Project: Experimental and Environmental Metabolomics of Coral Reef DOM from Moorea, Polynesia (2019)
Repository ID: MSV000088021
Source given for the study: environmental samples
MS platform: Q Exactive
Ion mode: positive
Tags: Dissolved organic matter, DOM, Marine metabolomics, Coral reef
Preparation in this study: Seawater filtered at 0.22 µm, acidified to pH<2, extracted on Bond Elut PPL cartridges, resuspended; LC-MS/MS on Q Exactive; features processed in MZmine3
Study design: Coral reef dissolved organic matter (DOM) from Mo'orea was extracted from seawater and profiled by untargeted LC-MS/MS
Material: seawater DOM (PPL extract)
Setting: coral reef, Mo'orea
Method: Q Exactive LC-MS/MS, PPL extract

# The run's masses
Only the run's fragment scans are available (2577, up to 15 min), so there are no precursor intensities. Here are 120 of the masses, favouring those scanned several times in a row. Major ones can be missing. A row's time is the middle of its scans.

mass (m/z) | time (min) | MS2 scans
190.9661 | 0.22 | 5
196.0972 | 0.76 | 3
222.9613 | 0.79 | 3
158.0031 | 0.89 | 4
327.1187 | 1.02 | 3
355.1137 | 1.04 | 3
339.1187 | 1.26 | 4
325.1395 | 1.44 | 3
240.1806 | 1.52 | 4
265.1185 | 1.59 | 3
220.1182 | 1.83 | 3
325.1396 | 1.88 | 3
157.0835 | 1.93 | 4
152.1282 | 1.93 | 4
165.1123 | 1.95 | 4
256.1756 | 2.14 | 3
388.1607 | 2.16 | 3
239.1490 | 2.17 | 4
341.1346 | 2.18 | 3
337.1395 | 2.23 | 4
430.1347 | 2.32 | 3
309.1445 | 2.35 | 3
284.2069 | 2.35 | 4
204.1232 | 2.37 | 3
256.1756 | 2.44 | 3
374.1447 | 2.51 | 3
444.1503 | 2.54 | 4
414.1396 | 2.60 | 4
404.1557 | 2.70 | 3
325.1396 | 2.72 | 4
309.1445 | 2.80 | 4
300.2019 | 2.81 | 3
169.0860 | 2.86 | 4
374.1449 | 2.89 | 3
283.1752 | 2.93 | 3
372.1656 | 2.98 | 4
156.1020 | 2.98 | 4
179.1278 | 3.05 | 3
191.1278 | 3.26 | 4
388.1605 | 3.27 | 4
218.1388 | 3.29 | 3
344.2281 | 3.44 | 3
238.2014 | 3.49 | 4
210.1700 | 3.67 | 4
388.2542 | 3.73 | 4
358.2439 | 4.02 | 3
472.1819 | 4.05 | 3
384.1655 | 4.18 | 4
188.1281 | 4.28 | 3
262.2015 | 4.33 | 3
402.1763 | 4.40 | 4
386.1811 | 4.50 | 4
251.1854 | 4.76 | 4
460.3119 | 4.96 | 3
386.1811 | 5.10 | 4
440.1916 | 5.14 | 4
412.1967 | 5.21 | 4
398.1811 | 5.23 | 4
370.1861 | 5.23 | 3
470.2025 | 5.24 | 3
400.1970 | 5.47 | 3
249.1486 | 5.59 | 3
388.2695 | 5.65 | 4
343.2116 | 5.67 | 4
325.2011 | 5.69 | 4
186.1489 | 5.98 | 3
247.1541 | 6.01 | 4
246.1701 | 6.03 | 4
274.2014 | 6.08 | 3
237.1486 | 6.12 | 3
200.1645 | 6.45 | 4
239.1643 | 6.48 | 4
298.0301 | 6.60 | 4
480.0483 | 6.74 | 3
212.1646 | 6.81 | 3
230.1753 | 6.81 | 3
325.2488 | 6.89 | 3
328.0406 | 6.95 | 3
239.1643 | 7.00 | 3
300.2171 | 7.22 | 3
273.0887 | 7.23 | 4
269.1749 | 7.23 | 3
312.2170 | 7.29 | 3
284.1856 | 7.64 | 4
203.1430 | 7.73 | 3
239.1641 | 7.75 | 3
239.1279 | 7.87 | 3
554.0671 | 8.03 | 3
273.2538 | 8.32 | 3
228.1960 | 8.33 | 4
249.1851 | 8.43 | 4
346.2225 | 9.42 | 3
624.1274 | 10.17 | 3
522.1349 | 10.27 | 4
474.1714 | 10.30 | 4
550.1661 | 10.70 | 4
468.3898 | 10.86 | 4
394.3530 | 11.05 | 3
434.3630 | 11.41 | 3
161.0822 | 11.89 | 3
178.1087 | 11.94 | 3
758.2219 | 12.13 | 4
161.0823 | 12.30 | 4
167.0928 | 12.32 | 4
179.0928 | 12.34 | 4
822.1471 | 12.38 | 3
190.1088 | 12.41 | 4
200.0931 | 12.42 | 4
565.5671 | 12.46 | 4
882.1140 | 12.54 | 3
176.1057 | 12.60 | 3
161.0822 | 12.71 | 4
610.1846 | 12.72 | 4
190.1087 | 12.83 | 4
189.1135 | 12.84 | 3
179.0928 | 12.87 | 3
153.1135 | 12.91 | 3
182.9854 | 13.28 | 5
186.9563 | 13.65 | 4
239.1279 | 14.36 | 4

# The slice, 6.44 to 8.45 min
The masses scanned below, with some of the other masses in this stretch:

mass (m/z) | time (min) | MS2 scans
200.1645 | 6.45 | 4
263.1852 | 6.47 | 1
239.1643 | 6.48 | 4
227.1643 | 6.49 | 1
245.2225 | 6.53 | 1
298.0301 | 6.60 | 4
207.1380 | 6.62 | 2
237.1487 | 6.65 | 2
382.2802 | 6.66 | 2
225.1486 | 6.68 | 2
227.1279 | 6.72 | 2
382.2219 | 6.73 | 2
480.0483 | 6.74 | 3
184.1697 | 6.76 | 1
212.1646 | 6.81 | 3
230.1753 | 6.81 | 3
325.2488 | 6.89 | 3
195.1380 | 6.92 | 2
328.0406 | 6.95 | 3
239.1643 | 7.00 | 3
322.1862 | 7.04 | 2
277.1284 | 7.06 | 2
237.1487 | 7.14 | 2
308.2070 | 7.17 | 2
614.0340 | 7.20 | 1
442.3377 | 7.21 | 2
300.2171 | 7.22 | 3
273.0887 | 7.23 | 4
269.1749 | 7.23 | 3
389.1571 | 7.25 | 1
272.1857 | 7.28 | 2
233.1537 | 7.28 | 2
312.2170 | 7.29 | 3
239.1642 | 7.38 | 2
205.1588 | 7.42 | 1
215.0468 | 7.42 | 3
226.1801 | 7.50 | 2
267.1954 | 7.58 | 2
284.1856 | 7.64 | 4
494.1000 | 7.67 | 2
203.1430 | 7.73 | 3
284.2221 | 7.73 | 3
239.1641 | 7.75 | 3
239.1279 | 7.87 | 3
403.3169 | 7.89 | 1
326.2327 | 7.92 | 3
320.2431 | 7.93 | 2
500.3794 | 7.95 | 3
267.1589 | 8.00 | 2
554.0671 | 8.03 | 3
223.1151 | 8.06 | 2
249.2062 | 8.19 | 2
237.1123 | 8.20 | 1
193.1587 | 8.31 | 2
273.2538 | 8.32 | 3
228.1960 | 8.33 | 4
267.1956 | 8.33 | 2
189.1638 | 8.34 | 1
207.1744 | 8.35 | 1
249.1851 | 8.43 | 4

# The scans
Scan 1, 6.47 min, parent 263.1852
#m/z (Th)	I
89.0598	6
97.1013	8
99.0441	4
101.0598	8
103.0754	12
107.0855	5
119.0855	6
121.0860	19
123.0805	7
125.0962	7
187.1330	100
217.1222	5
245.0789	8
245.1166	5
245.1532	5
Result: Likely formula C13H26O5 ([M+H]+, ion C13H27O5+). (p = 0.97).
Peak assignments: m/z 89.0598 C4H9O2+; m/z 97.1013 C7H13+; m/z 99.0441 C5H7O2+; m/z 101.0598 C5H9O2+; m/z 103.0754 C5H11O2+; m/z 107.0855 C8H11+; m/z 119.0855 C9H11+; m/z 121.0860 C5H13O3+; m/z 123.0805 C8H11O+; m/z 125.0962 C8H13O+; m/z 187.1330 C10H19O3+
Structure candidates for C13H26O5 [M+H]+, most likely first: 0.17 COCCOCCOC(=O)CCCCCCCO (in silico); 0.83 other

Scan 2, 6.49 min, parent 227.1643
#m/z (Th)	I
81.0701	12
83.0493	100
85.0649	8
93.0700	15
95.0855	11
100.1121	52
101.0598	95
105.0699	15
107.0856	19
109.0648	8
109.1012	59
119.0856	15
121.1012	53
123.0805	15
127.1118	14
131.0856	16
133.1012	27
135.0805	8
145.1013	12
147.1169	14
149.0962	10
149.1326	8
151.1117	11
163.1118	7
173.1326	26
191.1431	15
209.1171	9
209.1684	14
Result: Likely formula C13H22O3 ([M+H]+, ion C13H23O3+). (p = 0.90).
Peak assignments: m/z 81.0701 C6H9+; m/z 83.0493 C5H7O+; m/z 85.0649 C5H9O+; m/z 93.0700 C7H9+; m/z 95.0855 C7H11+; m/z 101.0598 C5H9O2+; m/z 105.0699 C8H9+; m/z 107.0856 C8H11+; m/z 109.0648 C7H9O+; m/z 109.1012 C8H13+; m/z 119.0856 C9H11+; m/z 121.1012 C9H13+; m/z 123.0805 C8H11O+; m/z 127.1118 C8H15O+; m/z 131.0856 C10H11+; m/z 133.1012 C10H13+; m/z 145.1013 C11H13+; m/z 147.1169 C11H15+; m/z 149.0962 C10H13O+; m/z 149.1326 C11H17+; m/z 151.1117 C10H15O+; m/z 163.1118 C11H15O+; m/z 173.1326 C13H17+; m/z 191.1431 C13H19O+

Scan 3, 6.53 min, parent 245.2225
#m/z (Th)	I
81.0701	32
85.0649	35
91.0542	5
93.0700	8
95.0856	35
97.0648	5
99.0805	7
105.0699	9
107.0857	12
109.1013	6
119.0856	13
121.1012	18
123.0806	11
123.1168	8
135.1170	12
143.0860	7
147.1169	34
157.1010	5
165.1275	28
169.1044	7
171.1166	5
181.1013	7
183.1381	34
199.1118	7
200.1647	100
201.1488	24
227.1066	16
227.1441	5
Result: Best ion formula, uncertain: C13H29N2O2+. Another ion of the same compound would help confirm this. (p = 0.71).
Peak assignments: m/z 81.0701 C6H9+; m/z 85.0649 C5H9O+; m/z 91.0542 C7H7+; m/z 93.0700 C7H9+; m/z 95.0856 C7H11+; m/z 97.0648 C6H9O+; m/z 99.0805 C6H11O+; m/z 105.0699 C8H9+; m/z 107.0857 C8H11+; m/z 109.1013 C8H13+; m/z 119.0856 C9H11+; m/z 121.1012 C9H13+; m/z 123.0806 C8H11O+; m/z 123.1168 C9H15+; m/z 135.1170 C10H15+; m/z 200.1647 C11H22NO2+

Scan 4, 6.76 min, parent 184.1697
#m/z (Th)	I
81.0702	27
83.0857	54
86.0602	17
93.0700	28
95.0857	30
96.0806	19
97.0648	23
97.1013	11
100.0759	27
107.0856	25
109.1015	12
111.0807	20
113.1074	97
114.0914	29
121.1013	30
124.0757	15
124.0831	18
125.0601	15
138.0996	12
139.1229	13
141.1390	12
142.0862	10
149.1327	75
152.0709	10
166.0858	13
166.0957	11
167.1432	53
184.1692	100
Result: Ion formula C11H22NO+; adduct and structure open. (p = 1.00).
Peak assignments: m/z 81.0702 C6H9+; m/z 83.0857 C6H11+; m/z 86.0602 C4H8NO+; m/z 93.0700 C7H9+; m/z 95.0857 C7H11+; m/z 96.0806 C6H10N+; m/z 97.0648 C6H9O+; m/z 97.1013 C7H13+; m/z 100.0759 C5H10NO+; m/z 107.0856 C8H11+; m/z 109.1015 C8H13+; m/z 111.0807 C7H11O+; m/z 114.0914 C6H12NO+; m/z 121.1013 C9H13+; m/z 149.1327 C11H17+; m/z 167.1432 C11H19O+; m/z 184.1692 C11H22NO+ (precursor)
Structure candidates for C11H23NO2 [M+H-H2O]+, most likely first: 0.05 3-hydroxyundecanamide, CCCCCCCCC(O)CC(N)=O; 0.95 other

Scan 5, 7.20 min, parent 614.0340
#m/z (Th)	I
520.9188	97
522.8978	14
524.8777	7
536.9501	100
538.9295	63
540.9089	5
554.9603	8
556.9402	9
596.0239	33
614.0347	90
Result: Likely inorganic or metal-containing ion. (p = 0.80)

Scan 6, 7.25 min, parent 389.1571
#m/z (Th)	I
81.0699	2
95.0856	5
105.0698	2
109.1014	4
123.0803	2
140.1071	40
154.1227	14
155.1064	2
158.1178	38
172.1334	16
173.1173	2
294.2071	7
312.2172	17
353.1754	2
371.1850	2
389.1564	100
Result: Best ion formula, uncertain: C19H26NaO7+. Another ion of the same compound would help confirm this. Much of the strong signal is not assigned to this ion.

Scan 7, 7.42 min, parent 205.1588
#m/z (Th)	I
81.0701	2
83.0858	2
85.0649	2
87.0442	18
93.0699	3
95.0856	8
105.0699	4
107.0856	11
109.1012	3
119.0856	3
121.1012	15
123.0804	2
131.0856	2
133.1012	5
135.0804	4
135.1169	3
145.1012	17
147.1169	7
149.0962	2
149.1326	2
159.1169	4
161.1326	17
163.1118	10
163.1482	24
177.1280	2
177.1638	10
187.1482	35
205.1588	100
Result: Ion formula C14H21O+; adduct and structure open. (p = 1.00).
Peak assignments: m/z 81.0701 C6H9+; m/z 83.0858 C6H11+; m/z 85.0649 C5H9O+; m/z 93.0699 C7H9+; m/z 95.0856 C7H11+; m/z 105.0699 C8H9+; m/z 107.0856 C8H11+; m/z 109.1012 C8H13+; m/z 119.0856 C9H11+; m/z 121.1012 C9H13+; m/z 123.0804 C8H11O+; m/z 131.0856 C10H11+; m/z 133.1012 C10H13+; m/z 135.0804 C9H11O+; m/z 135.1169 C10H15+; m/z 145.1012 C11H13+; m/z 147.1169 C11H15+; m/z 149.0962 C10H13O+; m/z 149.1326 C11H17+; m/z 159.1169 C12H15+; m/z 161.1326 C12H17+; m/z 163.1118 C11H15O+; m/z 163.1482 C12H19+; m/z 177.1280 C12H17O+; m/z 177.1638 C13H21+; m/z 187.1482 C14H19+; m/z 205.1588 C14H21O+ (precursor)

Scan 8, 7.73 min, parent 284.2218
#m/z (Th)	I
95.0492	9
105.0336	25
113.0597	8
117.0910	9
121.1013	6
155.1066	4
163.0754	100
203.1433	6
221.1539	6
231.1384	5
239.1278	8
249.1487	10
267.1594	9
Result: Likely formula C16H26O3 ([M+NH4]+, ion C16H30NO3+). Much of the strong signal is not assigned to this ion.

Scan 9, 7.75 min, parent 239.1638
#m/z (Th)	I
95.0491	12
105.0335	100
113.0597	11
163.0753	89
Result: Likely formula C14H22O3 ([M+H]+, ion C14H23O3+). (p = 0.84).
Peak assignments: m/z 95.0491 C6H7O+; m/z 105.0335 C7H5O+; m/z 113.0597 C6H9O2+

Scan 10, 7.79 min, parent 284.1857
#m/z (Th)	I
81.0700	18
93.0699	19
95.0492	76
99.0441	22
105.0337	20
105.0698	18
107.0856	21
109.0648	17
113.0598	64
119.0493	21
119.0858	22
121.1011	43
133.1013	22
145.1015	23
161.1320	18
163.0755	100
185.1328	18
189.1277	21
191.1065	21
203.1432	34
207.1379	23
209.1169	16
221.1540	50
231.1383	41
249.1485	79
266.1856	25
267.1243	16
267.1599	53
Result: Likely formula C15H22O4 ([M+NH4]+, ion C15H26NO4+). (p = 0.98).
Peak assignments: m/z 81.0700 C6H9+; m/z 93.0699 C7H9+; m/z 95.0492 C6H7O+; m/z 99.0441 C5H7O2+; m/z 105.0337 C7H5O+; m/z 105.0698 C8H9+; m/z 107.0856 C8H11+; m/z 109.0648 C7H9O+; m/z 113.0598 C6H9O2+; m/z 119.0493 C8H7O+; m/z 119.0858 C9H11+; m/z 121.1011 C9H13+; m/z 133.1013 C10H13+; m/z 145.1015 C11H13+; m/z 161.1320 C12H17+; m/z 185.1328 C14H17+; m/z 189.1277 C13H17O+; m/z 191.1065 C12H15O2+; m/z 203.1432 C14H19O+; m/z 207.1379 C13H19O2+; m/z 209.1169 C12H17O3+; m/z 221.1540 C14H21O2+; m/z 231.1383 C15H19O2+; m/z 249.1485 C15H21O3+; m/z 267.1599 C15H23O4+

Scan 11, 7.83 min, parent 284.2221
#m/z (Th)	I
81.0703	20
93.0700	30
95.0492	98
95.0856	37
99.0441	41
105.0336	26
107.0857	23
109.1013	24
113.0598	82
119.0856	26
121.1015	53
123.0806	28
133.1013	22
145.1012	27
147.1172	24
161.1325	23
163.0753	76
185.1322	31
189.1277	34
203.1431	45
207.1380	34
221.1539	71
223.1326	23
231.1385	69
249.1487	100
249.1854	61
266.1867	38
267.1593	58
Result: Likely formula C16H26O3 ([M+NH4]+, ion C16H30NO3+). (p = 0.77).
Peak assignments: m/z 81.0703 C6H9+; m/z 93.0700 C7H9+; m/z 95.0492 C6H7O+; m/z 95.0856 C7H11+; m/z 99.0441 C5H7O2+; m/z 105.0336 C7H5O+; m/z 107.0857 C8H11+; m/z 109.1013 C8H13+; m/z 113.0598 C6H9O2+; m/z 119.0856 C9H11+; m/z 121.1015 C9H13+; m/z 123.0806 C8H11O+; m/z 133.1013 C10H13+; m/z 145.1012 C11H13+; m/z 147.1172 C11H15+; m/z 185.1322 C14H17+; m/z 189.1277 C13H17O+; m/z 203.1431 C14H19O+; m/z 207.1380 C13H19O2+; m/z 221.1539 C14H21O2+; m/z 249.1854 C16H25O2+

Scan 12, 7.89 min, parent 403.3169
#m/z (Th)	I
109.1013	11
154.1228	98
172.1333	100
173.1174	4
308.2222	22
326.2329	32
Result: Best ion formula, uncertain: C21H43N2O5+. Another ion of the same compound would help confirm this. (p = 0.57).
Peak assignments: m/z 109.1013 C8H13+; m/z 154.1228 C9H16NO+; m/z 172.1333 C9H18NO2+; m/z 173.1174 C9H17O3+; m/z 308.2222 C18H30NO3+; m/z 326.2329 C18H32NO4+

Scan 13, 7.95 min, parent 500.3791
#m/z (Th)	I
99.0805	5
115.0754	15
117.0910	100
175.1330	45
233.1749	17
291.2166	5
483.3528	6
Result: [M+NH4]+ of C24H50O9, probably PPG (8), CC(O)COC(C)COC(C)COC(C)COC(C)COC(C)COC(C)COC(C)CO. (p = 0.77). Likely class: Organooxygen compounds.
Peak assignments: m/z 99.0805 C6H11O+; m/z 115.0754 C6H11O2+; m/z 117.0910 C6H13O2+; m/z 175.1330 C9H19O3+; m/z 233.1749 C12H25O4+; m/z 483.3528 C24H51O9+
Structure candidates for C24H50O9 [M+NH4]+, most likely first: 0.77 PPG (8), CC(O)COC(C)COC(C)COC(C)COC(C)COC(C)COC(C)COC(C)CO; 0.05 OCCCOCCCOCCCOCCCOCCCOCCCOCCCOCCCO; 0.04 CC(O)COC(C)COC(C)COC(C)COCC(C)OCC(C)OCC(C)OCC(C)O; 0.14 other

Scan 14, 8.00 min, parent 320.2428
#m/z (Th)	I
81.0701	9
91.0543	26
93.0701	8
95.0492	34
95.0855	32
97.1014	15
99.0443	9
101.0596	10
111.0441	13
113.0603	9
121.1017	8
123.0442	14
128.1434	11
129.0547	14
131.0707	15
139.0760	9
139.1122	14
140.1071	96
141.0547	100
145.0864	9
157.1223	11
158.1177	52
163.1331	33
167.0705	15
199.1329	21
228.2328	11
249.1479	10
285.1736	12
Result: Best ion formula, uncertain: C16H34NO5+. Another ion of the same compound would help confirm this. (p = 0.82).
Peak assignments: m/z 81.0701 C6H9+; m/z 91.0543 C7H7+; m/z 93.0701 C7H9+; m/z 95.0492 C6H7O+; m/z 95.0855 C7H11+; m/z 97.1014 C7H13+; m/z 99.0443 C5H7O2+; m/z 101.0596 C5H9O2+; m/z 111.0441 C6H7O2+; m/z 113.0603 C6H9O2+; m/z 121.1017 C9H13+; m/z 123.0442 C7H7O2+; m/z 128.1434 C8H18N+; m/z 129.0547 C6H9O3+; m/z 131.0707 C6H11O3+; m/z 139.0760 C8H11O2+; m/z 139.1122 C9H15O+; m/z 140.1071 C8H14NO+; m/z 141.0547 C7H9O3+; m/z 145.0864 C7H13O3+; m/z 157.1223 C9H17O2+; m/z 158.1177 C8H16NO2+; m/z 163.1331 C8H19O3+; m/z 167.0705 C9H11O3+; m/z 228.2328 C14H30NO+

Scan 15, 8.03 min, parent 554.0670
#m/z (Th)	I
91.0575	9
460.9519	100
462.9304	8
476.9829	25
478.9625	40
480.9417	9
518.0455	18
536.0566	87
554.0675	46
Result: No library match. Formula: undetermined. Precursor loses H2O to 536.0566, 2 H2O to 518.0455.

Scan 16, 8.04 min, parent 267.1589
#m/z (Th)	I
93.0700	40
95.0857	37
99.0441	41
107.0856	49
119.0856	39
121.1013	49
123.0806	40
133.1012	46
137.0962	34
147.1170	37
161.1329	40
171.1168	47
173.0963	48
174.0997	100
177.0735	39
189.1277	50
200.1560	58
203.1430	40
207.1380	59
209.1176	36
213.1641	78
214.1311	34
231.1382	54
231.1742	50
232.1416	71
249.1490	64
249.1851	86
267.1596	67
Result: Ion formula C15H23O4+; adduct and structure open. (p = 1.00).
Peak assignments: m/z 93.0700 C7H9+; m/z 95.0857 C7H11+; m/z 99.0441 C5H7O2+; m/z 107.0856 C8H11+; m/z 119.0856 C9H11+; m/z 121.1013 C9H13+; m/z 123.0806 C8H11O+; m/z 133.1012 C10H13+; m/z 137.0962 C9H13O+; m/z 147.1170 C11H15+; m/z 161.1329 C12H17+; m/z 171.1168 C13H15+; m/z 173.0963 C12H13O+; m/z 189.1277 C13H17O+; m/z 203.1430 C14H19O+; m/z 207.1380 C13H19O2+; m/z 209.1176 C12H17O3+; m/z 231.1382 C15H19O2+; m/z 249.1490 C15H21O3+; m/z 267.1596 C15H23O4+ (precursor)

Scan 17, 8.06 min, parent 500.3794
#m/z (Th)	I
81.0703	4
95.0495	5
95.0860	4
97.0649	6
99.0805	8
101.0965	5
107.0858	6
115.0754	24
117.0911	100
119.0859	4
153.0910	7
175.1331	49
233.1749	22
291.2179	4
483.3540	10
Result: [M+NH4]+ of C24H50O9, probably PPG (8), CC(O)COC(C)COC(C)COC(C)COC(C)COC(C)COC(C)COC(C)CO. (p = 0.74).
Peak assignments: m/z 81.0703 C6H9+; m/z 95.0495 C6H7O+; m/z 95.0860 C7H11+; m/z 97.0649 C6H9O+; m/z 99.0805 C6H11O+; m/z 101.0965 C6H13O+; m/z 107.0858 C8H11+; m/z 115.0754 C6H11O2+; m/z 117.0911 C6H13O2+; m/z 119.0859 C9H11+; m/z 153.0910 C9H13O2+; m/z 175.1331 C9H19O3+; m/z 233.1749 C12H25O4+; m/z 483.3540 C24H51O9+
Structure candidates for C24H50O9 [M+NH4]+, most likely first: 0.74 PPG (8), CC(O)COC(C)COC(C)COC(C)COC(C)COC(C)COC(C)COC(C)CO; 0.05 OCCCOCCCOCCCOCCCOCCCOCCCOCCCOCCCO; 0.04 CC(O)COC(C)COC(C)COC(C)COCC(C)OCC(C)OCC(C)OCC(C)O; 0.17 other

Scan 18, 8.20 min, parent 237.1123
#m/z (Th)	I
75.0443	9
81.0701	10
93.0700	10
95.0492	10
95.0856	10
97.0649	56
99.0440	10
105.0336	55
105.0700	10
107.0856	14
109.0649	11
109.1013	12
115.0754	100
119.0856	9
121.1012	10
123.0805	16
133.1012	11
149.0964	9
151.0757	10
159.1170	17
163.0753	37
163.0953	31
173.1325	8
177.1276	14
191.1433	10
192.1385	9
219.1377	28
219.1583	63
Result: Best ion formula, uncertain: C13H17O4+. (p = 0.75).
Peak assignments: m/z 75.0443 C3H7O2+; m/z 81.0701 C6H9+; m/z 93.0700 C7H9+; m/z 95.0492 C6H7O+; m/z 95.0856 C7H11+; m/z 97.0649 C6H9O+; m/z 99.0440 C5H7O2+; m/z 105.0336 C7H5O+; m/z 105.0700 C8H9+; m/z 107.0856 C8H11+; m/z 109.0649 C7H9O+; m/z 109.1013 C8H13+; m/z 115.0754 C6H11O2+; m/z 119.0856 C9H11+; m/z 121.1012 C9H13+; m/z 123.0805 C8H11O+; m/z 133.1012 C10H13+; m/z 149.0964 C10H13O+; m/z 151.0757 C9H11O2+; m/z 159.1170 C12H15+; m/z 163.0753 C10H11O2+

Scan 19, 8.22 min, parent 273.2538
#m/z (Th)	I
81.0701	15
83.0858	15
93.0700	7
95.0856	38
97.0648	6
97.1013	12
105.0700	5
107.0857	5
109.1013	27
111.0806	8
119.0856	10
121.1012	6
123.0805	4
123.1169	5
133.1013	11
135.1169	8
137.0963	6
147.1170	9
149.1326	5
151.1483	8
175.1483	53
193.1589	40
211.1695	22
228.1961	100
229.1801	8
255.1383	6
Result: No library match. Ranked ion formulas (unconfirmed): C15H33N2O2+, score 0.15. Precursor loses C2H7N to 228.1961. Small ions: 151.1483 C11H19+, 109.1013 C8H13+, 97.1013 C7H13+, 95.0856 C7H11+, 83.0858 C6H11+, 81.0701 C6H9+.

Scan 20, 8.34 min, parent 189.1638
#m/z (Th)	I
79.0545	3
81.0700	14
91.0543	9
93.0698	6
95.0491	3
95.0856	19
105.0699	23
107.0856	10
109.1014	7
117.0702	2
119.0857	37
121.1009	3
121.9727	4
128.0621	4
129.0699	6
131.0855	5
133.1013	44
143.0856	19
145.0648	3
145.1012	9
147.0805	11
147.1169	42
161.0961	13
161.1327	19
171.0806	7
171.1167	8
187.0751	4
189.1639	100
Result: Ion formula C14H21+; adduct and structure open. (p = 1.00).
Peak assignments: m/z 79.0545 C6H7+; m/z 81.0700 C6H9+; m/z 91.0543 C7H7+; m/z 93.0698 C7H9+; m/z 95.0856 C7H11+; m/z 105.0699 C8H9+; m/z 107.0856 C8H11+; m/z 109.1014 C8H13+; m/z 117.0702 C9H9+; m/z 119.0857 C9H11+; m/z 121.1009 C9H13+; m/z 131.0855 C10H11+; m/z 133.1013 C10H13+; m/z 145.1012 C11H13+; m/z 147.1169 C11H15+; m/z 161.1327 C12H17+; m/z 189.1639 C14H21+ (precursor)

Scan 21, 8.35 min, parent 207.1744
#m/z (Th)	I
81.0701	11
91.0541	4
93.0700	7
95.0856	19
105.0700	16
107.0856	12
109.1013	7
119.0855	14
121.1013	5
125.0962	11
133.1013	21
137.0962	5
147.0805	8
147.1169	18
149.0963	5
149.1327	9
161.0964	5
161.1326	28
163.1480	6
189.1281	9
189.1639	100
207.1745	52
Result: Ion formula C14H23O+; adduct and structure open. (p = 1.00).
Peak assignments: m/z 81.0701 C6H9+; m/z 91.0541 C7H7+; m/z 93.0700 C7H9+; m/z 95.0856 C7H11+; m/z 105.0700 C8H9+; m/z 107.0856 C8H11+; m/z 109.1013 C8H13+; m/z 119.0855 C9H11+; m/z 121.1013 C9H13+; m/z 125.0962 C8H13O+; m/z 133.1013 C10H13+; m/z 137.0962 C9H13O+; m/z 147.1169 C11H15+; m/z 149.0963 C10H13O+; m/z 149.1327 C11H17+; m/z 161.1326 C12H17+; m/z 163.1480 C12H19+; m/z 189.1639 C14H21+; m/z 207.1745 C14H23O+ (precursor)

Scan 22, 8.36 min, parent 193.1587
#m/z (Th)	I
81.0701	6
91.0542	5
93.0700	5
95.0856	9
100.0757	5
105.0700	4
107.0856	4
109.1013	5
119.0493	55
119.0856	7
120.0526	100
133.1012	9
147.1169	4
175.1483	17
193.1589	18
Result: Ion formula C13H21O+; adduct and structure open. May be an in-source fragment.

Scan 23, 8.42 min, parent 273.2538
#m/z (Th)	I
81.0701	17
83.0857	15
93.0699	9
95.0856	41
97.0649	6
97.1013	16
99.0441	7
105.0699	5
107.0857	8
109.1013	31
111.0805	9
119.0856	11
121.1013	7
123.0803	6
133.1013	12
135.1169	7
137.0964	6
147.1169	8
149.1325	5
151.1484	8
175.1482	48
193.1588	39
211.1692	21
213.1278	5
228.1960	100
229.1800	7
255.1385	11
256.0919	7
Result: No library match. Ranked ion formulas (unconfirmed): C15H33N2O2+, score 0.17. Precursor loses C2H7N to 228.1960. Small ions: 151.1484 C11H19+, 109.1013 C8H13+, 97.1013 C7H13+, 95.0856 C7H11+, 83.0857 C6H11+, 81.0701 C6H9+.

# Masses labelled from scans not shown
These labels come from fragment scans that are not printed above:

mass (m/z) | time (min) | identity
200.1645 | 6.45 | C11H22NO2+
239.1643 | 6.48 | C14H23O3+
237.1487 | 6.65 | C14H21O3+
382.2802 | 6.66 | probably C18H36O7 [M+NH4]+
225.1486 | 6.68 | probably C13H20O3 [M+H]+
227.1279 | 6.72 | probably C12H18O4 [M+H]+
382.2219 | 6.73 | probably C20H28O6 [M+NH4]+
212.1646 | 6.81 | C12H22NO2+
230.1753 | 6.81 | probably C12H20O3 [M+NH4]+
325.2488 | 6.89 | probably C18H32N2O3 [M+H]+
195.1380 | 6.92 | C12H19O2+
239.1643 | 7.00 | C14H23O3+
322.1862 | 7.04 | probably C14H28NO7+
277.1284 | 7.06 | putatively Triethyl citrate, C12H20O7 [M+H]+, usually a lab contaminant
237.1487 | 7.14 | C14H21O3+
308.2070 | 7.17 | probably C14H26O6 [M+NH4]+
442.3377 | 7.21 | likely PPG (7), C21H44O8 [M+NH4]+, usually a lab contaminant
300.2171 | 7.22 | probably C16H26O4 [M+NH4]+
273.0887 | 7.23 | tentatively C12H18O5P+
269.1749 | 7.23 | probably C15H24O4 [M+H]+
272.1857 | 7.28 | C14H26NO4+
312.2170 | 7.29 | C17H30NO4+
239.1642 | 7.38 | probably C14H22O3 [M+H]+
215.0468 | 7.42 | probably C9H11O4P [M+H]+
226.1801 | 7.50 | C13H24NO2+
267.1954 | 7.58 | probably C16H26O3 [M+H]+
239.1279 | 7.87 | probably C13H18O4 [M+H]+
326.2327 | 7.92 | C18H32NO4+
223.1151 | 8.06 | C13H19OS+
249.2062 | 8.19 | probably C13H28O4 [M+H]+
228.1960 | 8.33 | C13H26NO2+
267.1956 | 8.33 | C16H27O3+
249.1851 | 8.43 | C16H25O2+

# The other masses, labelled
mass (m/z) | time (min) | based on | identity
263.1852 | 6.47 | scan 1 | probably C13H26O5 [M+H]+
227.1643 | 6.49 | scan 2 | probably C13H22O3 [M+H]+
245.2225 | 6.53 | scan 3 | tentatively C13H29N2O2+
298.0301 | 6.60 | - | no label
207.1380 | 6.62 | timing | probably [M+H-H2O]+ of the molecule that gives 225.1486 (C13H20O3)
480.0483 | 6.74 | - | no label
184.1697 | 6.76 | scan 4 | C11H22NO+
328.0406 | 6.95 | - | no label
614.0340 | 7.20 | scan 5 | probably an inorganic or metal-containing ion
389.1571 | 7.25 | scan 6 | tentatively C19H26NaO7+ (the spectrum may be mixed)
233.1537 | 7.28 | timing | probably [M+H-2H2O]+ of the molecule that gives 269.1749 (C15H24O4)
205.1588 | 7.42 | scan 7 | C14H21O+
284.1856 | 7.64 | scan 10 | probably C15H22O4 [M+NH4]+
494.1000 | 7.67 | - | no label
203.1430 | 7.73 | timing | probably [M+H-2H2O]+ of the molecule that gives 239.1641 (C14H22O3)
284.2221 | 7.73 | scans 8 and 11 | probably C16H26O3 [M+NH4]+ (the spectrum may be mixed)
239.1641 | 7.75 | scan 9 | probably C14H22O3 [M+H]+
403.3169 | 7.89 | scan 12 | tentatively C21H43N2O5+
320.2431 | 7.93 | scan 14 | tentatively C16H34NO5+
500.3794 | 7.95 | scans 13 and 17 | likely PPG (8), C24H50O9 [M+NH4]+, usually a lab contaminant
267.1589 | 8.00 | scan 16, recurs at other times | C15H23O4+ (perhaps background, or a peak's tail)
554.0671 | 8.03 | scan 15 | no label
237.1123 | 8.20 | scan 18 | tentatively C13H17O4+
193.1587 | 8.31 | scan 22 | probably C13H21O+
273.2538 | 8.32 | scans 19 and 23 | no label
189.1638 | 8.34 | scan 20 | C14H21+
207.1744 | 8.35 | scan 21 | C14H23O+

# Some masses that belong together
- At 6.68 min, 2 masses probably come from one molecule, C13H20O3: 225.1486 [M+H]+ and 207.1380 [M+H-H2O]+.
- At 7.23 min, 2 masses probably come from one molecule, C15H24O4: 269.1749 [M+H]+ and 233.1537 [M+H-2H2O]+.
- At 7.75 min, 2 masses probably come from one molecule, C14H22O3: 239.1641 [M+H]+ and 203.1430 [M+H-2H2O]+.